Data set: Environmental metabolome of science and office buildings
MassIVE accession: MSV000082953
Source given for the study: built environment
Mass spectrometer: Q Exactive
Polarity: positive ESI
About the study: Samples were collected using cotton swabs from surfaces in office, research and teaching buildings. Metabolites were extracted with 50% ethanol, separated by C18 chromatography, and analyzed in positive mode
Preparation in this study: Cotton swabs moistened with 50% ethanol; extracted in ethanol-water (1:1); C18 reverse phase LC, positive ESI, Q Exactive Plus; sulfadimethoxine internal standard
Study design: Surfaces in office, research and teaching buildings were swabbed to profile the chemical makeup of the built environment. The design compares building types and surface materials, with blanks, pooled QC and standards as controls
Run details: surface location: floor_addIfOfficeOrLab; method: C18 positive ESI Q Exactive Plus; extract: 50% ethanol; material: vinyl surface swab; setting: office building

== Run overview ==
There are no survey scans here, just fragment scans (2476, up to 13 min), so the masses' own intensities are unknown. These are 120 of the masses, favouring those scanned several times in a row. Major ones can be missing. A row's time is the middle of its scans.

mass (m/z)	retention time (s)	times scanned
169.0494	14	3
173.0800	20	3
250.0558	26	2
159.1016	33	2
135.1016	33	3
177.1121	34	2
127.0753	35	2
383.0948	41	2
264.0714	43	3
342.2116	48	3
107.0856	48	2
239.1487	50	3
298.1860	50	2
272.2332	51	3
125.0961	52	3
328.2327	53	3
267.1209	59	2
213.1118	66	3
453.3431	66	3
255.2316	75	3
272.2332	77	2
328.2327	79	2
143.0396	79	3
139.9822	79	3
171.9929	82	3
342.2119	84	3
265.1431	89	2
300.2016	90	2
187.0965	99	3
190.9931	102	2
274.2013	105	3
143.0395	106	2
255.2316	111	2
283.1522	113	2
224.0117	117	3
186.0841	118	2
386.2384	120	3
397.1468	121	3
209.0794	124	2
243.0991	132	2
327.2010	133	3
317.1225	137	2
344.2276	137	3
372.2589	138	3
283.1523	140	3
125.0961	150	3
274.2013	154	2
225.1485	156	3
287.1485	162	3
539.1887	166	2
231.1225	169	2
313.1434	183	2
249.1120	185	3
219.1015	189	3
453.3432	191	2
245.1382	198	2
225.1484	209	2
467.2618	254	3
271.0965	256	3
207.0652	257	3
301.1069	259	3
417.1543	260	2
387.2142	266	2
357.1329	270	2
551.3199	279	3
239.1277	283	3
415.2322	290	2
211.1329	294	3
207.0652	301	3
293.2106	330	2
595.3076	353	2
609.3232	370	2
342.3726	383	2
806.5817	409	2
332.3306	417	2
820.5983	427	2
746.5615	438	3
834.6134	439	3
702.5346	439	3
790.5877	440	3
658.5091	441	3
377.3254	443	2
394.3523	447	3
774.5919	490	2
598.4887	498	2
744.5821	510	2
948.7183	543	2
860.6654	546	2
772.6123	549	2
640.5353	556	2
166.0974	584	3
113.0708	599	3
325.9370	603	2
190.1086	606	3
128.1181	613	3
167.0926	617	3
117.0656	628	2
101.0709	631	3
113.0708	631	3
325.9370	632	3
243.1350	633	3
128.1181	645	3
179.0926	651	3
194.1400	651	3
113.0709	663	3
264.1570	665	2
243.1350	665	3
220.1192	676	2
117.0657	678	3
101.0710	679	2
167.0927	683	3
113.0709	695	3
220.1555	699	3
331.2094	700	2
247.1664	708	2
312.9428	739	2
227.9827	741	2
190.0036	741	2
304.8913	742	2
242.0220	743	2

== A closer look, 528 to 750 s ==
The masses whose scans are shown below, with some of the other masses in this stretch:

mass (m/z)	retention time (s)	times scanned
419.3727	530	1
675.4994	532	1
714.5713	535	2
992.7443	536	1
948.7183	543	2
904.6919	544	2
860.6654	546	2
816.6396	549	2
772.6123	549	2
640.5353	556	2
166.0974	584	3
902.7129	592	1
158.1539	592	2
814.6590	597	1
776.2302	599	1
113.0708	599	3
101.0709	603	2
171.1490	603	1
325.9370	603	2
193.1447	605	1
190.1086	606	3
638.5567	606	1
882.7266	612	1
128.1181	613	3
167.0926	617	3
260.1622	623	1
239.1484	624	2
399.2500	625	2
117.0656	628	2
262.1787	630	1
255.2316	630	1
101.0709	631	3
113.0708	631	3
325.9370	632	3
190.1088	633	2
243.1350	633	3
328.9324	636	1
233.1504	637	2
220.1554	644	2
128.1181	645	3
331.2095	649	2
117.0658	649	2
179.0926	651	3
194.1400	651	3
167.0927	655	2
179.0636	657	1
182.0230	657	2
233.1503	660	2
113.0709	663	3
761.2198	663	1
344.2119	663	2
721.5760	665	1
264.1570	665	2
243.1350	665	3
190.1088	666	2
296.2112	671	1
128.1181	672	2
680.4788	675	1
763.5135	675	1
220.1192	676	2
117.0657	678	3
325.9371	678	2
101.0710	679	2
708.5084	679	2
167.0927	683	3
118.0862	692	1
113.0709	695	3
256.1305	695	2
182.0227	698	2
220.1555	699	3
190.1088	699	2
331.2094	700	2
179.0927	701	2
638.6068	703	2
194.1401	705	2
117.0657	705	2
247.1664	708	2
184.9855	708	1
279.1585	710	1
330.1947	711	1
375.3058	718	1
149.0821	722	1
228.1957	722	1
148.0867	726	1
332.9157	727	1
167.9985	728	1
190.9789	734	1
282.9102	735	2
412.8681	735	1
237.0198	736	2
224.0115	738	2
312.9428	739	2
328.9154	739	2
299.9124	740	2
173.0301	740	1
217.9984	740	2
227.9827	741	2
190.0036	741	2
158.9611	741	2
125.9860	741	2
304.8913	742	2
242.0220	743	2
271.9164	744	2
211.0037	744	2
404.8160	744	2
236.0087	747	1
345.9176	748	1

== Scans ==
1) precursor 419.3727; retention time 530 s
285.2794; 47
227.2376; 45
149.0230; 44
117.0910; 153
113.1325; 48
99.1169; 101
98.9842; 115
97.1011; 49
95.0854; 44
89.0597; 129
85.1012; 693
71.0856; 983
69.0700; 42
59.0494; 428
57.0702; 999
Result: Assigned ions: 85.1012 C6H13+, 71.0856 C5H11+, 57.0702 C4H9+. Tentatively CCCCCCCCCCCCOCC(C)OCC(C)OCC(C)OCC(C)O or a related isomer (C24H50O5, [M+H]+). Class: Organooxygen compounds.

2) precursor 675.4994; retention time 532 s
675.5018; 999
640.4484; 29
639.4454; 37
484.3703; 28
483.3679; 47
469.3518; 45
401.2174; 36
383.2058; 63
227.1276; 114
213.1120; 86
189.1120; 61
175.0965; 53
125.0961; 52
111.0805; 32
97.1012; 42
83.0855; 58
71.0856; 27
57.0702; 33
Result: Likely formula C35H72O10 ([M+Na]+, ion C35H72NaO10+). Class: Organooxygen compounds. Another ion of the same compound would help confirm this.

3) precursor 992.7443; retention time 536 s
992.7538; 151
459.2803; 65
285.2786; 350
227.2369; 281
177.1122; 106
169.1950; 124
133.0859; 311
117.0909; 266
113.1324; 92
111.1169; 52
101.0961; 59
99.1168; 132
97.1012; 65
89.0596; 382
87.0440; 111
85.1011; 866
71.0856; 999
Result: Best ion formula, uncertain: C50H106NO17+. The call may need more than this one scan.
Ranked candidates for C50H102O17 [M+NH4]+: CCCCCCCCCCCCCCCCCCOCCOCCOCCOCCOCCOCCOCCOCCOCCOCCOCCOCCOCCOCCOCCOCCO 0.33 | CC(C)CCCCCCCCCCCCCCCOCCOCCOCCOCCOCCOCCOCCOCCOCCOCCOCCOCCOCCOCCOCCOCCO 0.03 | none of these 0.64

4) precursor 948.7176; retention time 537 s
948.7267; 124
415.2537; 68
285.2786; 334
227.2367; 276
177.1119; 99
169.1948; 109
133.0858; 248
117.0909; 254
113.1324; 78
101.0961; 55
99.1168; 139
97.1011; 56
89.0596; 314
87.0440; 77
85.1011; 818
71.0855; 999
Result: Likely formula C48H98O16 ([M+NH4]+, ion C48H102NO16+). This scan alone may not settle the call.
Ranked candidates for C48H98O16 [M+NH4]+: CCCCCCCCCCCCCCCCCCOCCOCCOCCOCCOCCOCCOCCOCCOCCOCCOCCOCCOCCOCCOCCO 0.35 | none of these 0.65

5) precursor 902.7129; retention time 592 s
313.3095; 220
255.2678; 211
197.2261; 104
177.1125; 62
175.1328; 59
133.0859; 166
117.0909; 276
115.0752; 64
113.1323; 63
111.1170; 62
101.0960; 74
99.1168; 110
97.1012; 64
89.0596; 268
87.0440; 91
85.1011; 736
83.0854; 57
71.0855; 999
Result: By mass alone: 133.0859 C6H13O3+, 117.0909 C6H13O2+, 89.0596 C4H9O2+, 85.1011 C6H13+, 71.0855 C5H11+.

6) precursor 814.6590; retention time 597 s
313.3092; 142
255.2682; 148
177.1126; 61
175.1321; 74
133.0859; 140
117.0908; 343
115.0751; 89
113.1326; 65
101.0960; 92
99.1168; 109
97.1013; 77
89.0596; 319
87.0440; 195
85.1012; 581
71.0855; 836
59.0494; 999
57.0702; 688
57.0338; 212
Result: By mass alone: 117.0908 C6H13O2+, 85.1012 C6H13+, 71.0855 C5H11+, 59.0494 C3H7O+, 57.0702 C4H9+.

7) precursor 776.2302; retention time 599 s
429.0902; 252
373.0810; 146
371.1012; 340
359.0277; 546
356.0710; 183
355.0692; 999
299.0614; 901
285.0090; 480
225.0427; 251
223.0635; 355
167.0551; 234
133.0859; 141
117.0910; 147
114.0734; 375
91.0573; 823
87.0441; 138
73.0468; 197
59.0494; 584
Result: Reads as siloxane background ion.

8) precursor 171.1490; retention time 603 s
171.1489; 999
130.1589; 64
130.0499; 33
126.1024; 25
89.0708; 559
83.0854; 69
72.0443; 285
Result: Peaks explained: 89.0708 C3H9N2O+, 83.0854 C6H11+, 72.0443 C3H6NO+. Likely formula C9H18N2O ([M+H]+, ion C9H19N2O+).
Ranked candidates for C9H18N2O [M+H]+: 3-Cyclohexyl-1,1-dimethylurea, CN(C)C(=O)NC1CCCCC1 0.25 | none of these 0.75

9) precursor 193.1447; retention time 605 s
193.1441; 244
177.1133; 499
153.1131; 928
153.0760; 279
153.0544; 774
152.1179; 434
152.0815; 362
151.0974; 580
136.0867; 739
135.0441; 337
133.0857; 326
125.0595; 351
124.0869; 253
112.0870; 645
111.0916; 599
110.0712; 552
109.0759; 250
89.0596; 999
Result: Best ion formula, uncertain: C10H17N4+. The call may need more than this one scan.

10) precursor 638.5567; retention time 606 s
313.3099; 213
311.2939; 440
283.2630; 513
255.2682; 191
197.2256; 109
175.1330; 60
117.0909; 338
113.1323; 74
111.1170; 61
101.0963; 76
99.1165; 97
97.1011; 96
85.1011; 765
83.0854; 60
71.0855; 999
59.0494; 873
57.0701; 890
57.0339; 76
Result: Assigned ions: 71.0855 C5H11+, 57.0701 C4H9+. Likely formula C35H72O8 ([M+NH4]+, ion C35H76NO8+). Class: Organooxygen compounds.
Ranked candidates for C35H72O8 [M+NH4]+: CCCCCCCCCCCCCCOCC(C)OCC(C)OCC(C)OCC(C)OCC(C)OCC(C)OCC(C)O (in silico) 0.16 | none of these 0.84

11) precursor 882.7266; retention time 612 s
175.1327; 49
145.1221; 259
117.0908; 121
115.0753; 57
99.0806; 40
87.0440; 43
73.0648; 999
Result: By mass alone: 145.1221 C8H17O2+, 117.0908 C6H13O2+, 115.0753 C6H11O2+, 73.0648 C4H9O+.

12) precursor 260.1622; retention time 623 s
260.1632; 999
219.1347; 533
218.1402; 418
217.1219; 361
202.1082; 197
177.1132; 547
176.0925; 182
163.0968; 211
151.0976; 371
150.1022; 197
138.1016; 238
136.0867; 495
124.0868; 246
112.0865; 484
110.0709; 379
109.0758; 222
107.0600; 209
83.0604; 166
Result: Best ion formula, uncertain: C12H18N7+. Another ion of the same compound would help confirm this.

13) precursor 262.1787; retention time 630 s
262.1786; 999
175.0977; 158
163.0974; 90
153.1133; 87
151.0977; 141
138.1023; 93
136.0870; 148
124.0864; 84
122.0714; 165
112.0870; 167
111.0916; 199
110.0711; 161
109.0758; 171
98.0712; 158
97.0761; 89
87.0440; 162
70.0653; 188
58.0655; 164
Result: By mass alone: 112.0870 C5H10N3+, 111.0916 C6H11N2+, 87.0440 C4H7O2+, 70.0653 C4H8N+, 58.0655 C3H8N+.

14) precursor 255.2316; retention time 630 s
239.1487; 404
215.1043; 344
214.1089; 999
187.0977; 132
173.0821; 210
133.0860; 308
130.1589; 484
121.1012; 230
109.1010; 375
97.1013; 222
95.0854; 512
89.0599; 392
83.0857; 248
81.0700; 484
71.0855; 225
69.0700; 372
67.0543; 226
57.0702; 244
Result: Assigned product ions: 95.0854 C7H11+, 81.0700 C6H9+. Likely formula C16H30O2 ([M+H]+, ion C16H31O2+).

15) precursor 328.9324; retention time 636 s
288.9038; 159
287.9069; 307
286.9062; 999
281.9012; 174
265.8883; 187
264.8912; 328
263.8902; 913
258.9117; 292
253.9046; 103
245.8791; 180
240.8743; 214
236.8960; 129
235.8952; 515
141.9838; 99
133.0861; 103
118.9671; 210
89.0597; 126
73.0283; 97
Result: Reads as inorganic or metal-containing ion.

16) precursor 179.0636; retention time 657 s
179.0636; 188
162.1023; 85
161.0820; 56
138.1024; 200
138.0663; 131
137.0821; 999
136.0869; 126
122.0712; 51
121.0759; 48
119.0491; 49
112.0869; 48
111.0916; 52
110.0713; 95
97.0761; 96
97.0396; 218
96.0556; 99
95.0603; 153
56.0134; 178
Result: By mass alone: 95.0603 C5H7N2+.

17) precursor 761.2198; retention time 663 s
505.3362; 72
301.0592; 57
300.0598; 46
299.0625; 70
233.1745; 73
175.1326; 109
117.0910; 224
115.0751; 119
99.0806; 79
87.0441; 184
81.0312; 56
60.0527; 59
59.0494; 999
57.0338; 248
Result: By mass alone: 117.0910 C6H13O2+, 115.0751 C6H11O2+, 87.0441 C4H7O2+, 59.0494 C3H7O+, 57.0338 C3H5O+.

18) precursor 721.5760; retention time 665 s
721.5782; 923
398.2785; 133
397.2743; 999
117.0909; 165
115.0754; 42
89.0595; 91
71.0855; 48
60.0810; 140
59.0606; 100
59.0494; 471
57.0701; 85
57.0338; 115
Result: Best ion formula, uncertain: C42H82NaO5S+. Another ion of the same compound would help confirm this.

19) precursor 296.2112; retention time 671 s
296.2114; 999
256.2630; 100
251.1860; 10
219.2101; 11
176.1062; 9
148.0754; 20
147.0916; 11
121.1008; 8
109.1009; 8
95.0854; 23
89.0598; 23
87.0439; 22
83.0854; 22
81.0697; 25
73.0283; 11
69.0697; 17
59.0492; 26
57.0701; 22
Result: By mass alone: 95.0854 C7H11+, 89.0598 C4H9O2+, 81.0697 C6H9+, 59.0492 C3H7O+, 57.0701 C4H9+.

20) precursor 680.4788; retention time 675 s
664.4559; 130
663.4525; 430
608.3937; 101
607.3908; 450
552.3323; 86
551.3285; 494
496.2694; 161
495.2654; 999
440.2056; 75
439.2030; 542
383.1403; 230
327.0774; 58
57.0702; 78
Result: Assigned product ions: 495.2654 C30H40O4P+, 439.2030 C26H32O4P+. Likely Tris(2,4-di-tert-butylphenyl)phosphate, CC(C)(C)c1ccc(OP(=O)(Oc2ccc(C(C)(C)C)cc2C(C)(C)C)Oc2ccc(C(C)(C)C)cc2C(C)(C)C)c(C(C)(C)C)c1 (C42H63O4P, [M+NH4]+). Class: Organic phosphoric acids and derivatives.
Ranked candidates for C42H63O4P [M+NH4]+: Tris(2,4-di-tert-butylphenyl)phosphate, CC(C)(C)c1ccc(OP(=O)(Oc2ccc(C(C)(C)C)cc2C(C)(C)C)Oc2ccc(C(C)(C)C)cc2C(C)(C)C)c(C(C)(C)C)c1 0.86 | none of these 0.14

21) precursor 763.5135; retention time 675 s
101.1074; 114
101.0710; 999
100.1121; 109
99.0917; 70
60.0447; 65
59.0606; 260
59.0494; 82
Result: By mass alone: 101.1074 C5H13N2+, 101.0710 C4H9N2O+, 100.1121 C6H14N+, 59.0606 C2H7N2+, 59.0494 C3H7O+.

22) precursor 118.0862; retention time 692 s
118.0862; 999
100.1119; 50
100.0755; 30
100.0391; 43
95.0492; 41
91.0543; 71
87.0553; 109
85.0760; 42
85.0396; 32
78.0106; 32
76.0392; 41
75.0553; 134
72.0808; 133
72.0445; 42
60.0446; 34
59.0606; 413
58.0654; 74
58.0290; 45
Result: Fragments: 72.0808 C4H10N+, 58.0654 C3H8N+. Ion formula C5H12NO2+; adduct and structure open.

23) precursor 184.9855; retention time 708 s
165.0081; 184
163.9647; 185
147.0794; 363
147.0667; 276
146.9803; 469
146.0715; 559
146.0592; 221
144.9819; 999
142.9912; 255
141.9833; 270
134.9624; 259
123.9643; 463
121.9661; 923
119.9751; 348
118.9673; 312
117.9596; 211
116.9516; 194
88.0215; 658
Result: Reads as inorganic or metal-containing ion. This scan alone may not settle the call.

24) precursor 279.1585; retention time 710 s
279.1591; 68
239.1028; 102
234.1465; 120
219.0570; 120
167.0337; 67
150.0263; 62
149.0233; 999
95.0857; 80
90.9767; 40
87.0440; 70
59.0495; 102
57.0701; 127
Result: Likely formula C16H22O4 ([M+H]+, ion C16H23O4+). Class: Benzene and substituted derivatives.
Ranked candidates for C16H22O4 [M+H]+: Octyl hydrogen phthalate, CCCCCCCCOC(=O)c1ccccc1C(=O)O 0.20 | Diisobutyl phthalate, CC(C)COC(=O)c1ccccc1C(=O)OCC(C)C 0.11 | MEHP, CCCCC(CC)COC(=O)c1ccccc1C(=O)O 0.07 | Dibutyl phthalate, CCCCOC(=O)c1ccccc1C(=O)OCCCC 0.06 | none of these 0.56

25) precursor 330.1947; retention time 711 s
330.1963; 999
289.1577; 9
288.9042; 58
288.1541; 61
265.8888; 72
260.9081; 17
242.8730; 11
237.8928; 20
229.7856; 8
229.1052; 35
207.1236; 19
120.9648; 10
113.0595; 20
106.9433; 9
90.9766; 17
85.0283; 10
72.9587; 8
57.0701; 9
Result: By mass alone: 113.0595 C6H9O2+, 85.0283 C4H5O2+, 57.0701 C4H9+.

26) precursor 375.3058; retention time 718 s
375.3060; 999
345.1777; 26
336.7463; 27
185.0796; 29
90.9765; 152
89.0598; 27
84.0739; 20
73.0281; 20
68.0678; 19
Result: By mass alone: 89.0598 C4H9O2+, 73.0281 C3H5O2+.

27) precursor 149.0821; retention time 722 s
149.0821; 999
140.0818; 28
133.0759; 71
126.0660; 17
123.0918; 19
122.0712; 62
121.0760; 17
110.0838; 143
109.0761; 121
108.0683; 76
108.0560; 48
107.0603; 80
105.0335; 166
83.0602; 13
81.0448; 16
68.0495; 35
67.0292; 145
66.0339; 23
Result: Peaks explained: 109.0761 C6H9N2+, 107.0603 C6H7N2+, 67.0292 C3H3N2+. Likely formula C7H8N4 ([M+H]+, ion C7H9N4+).
Ranked candidates for C7H8N4 [M+H]+: (4,6-Dimethylpyrimidin-2-yl)cyanamide, Cc1cc(C)nc(NC#N)n1 0.17 | (2,6-dimethylpyrimidin-4-yl)cyanamide, Cc1cc(NC#N)nc(C)n1 0.10 | 5,7-dimethyl-[1,2,4]triazolo[1,5-a]pyrimidine, Cc1cc(C)n2ncnc2n1 0.06 | none of these 0.67

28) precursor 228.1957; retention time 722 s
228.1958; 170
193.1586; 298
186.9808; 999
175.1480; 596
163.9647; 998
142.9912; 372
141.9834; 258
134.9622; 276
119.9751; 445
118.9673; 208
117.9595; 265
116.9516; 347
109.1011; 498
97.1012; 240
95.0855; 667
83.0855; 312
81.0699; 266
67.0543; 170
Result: Fragment formulas: 175.1480 C13H19+, 109.1011 C8H13+, 95.0855 C7H11+. Ion formula C13H26NO2+; adduct and structure open. Some main peaks are unassigned, so the spectrum may be mixed.

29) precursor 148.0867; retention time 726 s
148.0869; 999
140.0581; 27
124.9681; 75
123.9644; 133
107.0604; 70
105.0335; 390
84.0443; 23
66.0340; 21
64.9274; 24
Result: Ion formula C8H10N3+; adduct and structure open. This scan alone may not settle the call.

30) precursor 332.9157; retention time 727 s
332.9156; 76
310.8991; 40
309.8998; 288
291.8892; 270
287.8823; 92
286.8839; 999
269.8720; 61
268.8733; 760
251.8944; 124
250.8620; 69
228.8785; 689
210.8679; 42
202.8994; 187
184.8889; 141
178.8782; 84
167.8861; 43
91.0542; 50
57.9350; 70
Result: Reads as inorganic or metal-containing ion.

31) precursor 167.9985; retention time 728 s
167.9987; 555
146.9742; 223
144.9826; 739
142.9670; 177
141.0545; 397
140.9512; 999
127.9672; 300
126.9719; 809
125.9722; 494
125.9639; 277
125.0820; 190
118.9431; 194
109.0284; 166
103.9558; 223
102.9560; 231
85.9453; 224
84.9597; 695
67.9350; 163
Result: Reads as inorganic or metal-containing ion.

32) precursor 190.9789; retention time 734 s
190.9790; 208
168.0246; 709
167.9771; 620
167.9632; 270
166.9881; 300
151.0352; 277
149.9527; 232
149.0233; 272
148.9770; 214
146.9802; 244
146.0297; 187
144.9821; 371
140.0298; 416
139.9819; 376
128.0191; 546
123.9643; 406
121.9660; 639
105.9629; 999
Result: Reads as inorganic or metal-containing ion. This scan alone may not settle the call.

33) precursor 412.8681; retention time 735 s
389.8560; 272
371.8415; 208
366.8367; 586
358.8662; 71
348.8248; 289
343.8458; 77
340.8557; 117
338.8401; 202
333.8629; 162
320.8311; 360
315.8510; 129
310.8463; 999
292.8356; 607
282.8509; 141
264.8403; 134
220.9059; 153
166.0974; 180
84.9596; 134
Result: Reads as inorganic or metal-containing ion.

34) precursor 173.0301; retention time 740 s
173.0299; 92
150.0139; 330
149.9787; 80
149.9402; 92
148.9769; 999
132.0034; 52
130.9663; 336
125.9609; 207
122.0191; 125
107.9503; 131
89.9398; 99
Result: Reads as inorganic or metal-containing ion.

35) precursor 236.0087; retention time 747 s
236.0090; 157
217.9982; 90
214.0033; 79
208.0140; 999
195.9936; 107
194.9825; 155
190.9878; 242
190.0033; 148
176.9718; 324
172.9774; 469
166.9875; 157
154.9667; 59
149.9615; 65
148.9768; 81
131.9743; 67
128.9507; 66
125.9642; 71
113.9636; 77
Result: Mass differences fit CO to 208.0140, CH3NO to 190.9878, CH2O2 to 190.0033.

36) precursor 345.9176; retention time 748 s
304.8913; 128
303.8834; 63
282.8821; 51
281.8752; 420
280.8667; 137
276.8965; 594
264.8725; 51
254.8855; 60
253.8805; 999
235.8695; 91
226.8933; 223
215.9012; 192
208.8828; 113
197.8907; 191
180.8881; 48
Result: Reads as inorganic or metal-containing ion.

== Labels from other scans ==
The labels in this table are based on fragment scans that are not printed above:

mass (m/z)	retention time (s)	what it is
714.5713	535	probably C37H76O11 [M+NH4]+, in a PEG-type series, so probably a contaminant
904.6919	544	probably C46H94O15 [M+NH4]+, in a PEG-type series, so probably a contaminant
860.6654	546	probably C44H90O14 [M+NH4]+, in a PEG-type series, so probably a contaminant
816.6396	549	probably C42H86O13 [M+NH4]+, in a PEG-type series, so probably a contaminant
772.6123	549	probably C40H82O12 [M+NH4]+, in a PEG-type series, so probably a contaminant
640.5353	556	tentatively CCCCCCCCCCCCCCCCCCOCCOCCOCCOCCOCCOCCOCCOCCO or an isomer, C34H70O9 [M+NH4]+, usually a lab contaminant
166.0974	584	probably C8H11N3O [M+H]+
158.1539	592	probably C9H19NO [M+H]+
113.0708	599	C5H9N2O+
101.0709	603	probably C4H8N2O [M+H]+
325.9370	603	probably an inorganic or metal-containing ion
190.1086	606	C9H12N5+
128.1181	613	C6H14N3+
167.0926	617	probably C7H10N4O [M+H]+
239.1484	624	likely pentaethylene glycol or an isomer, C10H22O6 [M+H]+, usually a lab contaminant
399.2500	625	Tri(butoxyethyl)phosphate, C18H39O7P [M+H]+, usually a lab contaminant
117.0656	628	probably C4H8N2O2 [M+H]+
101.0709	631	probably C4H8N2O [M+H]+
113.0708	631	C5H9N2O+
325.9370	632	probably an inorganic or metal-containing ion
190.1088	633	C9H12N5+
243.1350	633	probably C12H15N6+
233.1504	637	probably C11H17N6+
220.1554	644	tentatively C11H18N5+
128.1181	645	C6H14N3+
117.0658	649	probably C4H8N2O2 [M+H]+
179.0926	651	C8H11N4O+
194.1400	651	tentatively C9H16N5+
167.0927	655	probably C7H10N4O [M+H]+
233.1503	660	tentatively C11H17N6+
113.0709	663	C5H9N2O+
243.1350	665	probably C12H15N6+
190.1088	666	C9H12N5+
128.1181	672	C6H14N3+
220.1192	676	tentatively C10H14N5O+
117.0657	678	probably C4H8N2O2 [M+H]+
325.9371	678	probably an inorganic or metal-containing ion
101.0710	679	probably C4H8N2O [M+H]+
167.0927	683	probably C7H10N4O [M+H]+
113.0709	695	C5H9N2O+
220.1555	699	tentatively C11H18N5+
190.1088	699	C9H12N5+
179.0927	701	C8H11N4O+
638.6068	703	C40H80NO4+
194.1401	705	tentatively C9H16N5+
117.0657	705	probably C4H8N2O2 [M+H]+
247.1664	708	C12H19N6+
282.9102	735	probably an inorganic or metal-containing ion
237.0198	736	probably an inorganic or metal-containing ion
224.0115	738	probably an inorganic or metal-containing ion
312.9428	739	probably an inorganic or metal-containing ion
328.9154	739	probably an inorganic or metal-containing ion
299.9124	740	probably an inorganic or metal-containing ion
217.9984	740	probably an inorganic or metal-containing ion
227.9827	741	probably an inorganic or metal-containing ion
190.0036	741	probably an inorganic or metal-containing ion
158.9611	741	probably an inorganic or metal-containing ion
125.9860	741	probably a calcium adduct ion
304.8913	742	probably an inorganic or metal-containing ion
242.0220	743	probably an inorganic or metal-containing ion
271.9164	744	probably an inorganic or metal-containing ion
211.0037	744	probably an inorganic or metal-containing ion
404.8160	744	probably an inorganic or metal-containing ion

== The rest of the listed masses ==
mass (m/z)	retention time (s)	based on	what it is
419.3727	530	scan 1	tentatively CCCCCCCCCCCCOCC(C)OCC(C)OCC(C)OCC(C)O or an isomer, C24H50O5 [M+H]+, usually a lab contaminant
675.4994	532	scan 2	probably C35H72O10 [M+Na]+
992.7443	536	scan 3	tentatively C50H106NO17+, in a PEG-type series, so probably a contaminant
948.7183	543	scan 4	probably C48H98O16 [M+NH4]+, in a PEG-type series, so probably a contaminant
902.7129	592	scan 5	no label
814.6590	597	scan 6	no label
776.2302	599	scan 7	probably a siloxane background ion
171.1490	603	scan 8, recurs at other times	probably C9H18N2O [M+H]+ (perhaps background, or a peak's tail)
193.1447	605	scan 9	tentatively C10H17N4+
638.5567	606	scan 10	probably C35H72O8 [M+NH4]+
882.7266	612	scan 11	no label
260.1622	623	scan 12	tentatively C12H18N7+
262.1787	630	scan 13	no label
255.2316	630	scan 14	probably C16H30O2 [M+H]+
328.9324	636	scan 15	probably an inorganic or metal-containing ion
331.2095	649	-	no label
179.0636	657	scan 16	no label
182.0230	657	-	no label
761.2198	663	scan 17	no label
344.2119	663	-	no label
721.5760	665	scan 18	tentatively C42H82NaO5S+
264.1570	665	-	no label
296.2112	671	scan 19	no label
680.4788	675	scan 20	likely Tris(2,4-di-tert-butylphenyl)phosphate, C42H63O4P [M+NH4]+, usually a lab contaminant
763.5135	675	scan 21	no label
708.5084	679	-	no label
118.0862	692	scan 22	probably C5H12NO2+
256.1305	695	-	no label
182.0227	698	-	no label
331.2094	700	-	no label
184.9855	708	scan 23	probably an inorganic or metal-containing ion
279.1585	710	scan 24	probably C16H22O4 [M+H]+
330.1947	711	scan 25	no label
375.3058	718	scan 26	no label
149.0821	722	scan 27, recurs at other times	probably C7H8N4 [M+H]+ (perhaps background, or a peak's tail)
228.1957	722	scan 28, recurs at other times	probably C13H26NO2+ (the spectrum may be mixed) (perhaps background, or a peak's tail)
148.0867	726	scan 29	probably C8H10N3+
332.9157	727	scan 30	probably an inorganic or metal-containing ion
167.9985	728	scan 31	probably an inorganic or metal-containing ion
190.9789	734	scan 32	probably an inorganic or metal-containing ion
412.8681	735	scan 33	probably an inorganic or metal-containing ion
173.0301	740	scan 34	probably an inorganic or metal-containing ion
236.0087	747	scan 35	no label
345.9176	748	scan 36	probably an inorganic or metal-containing ion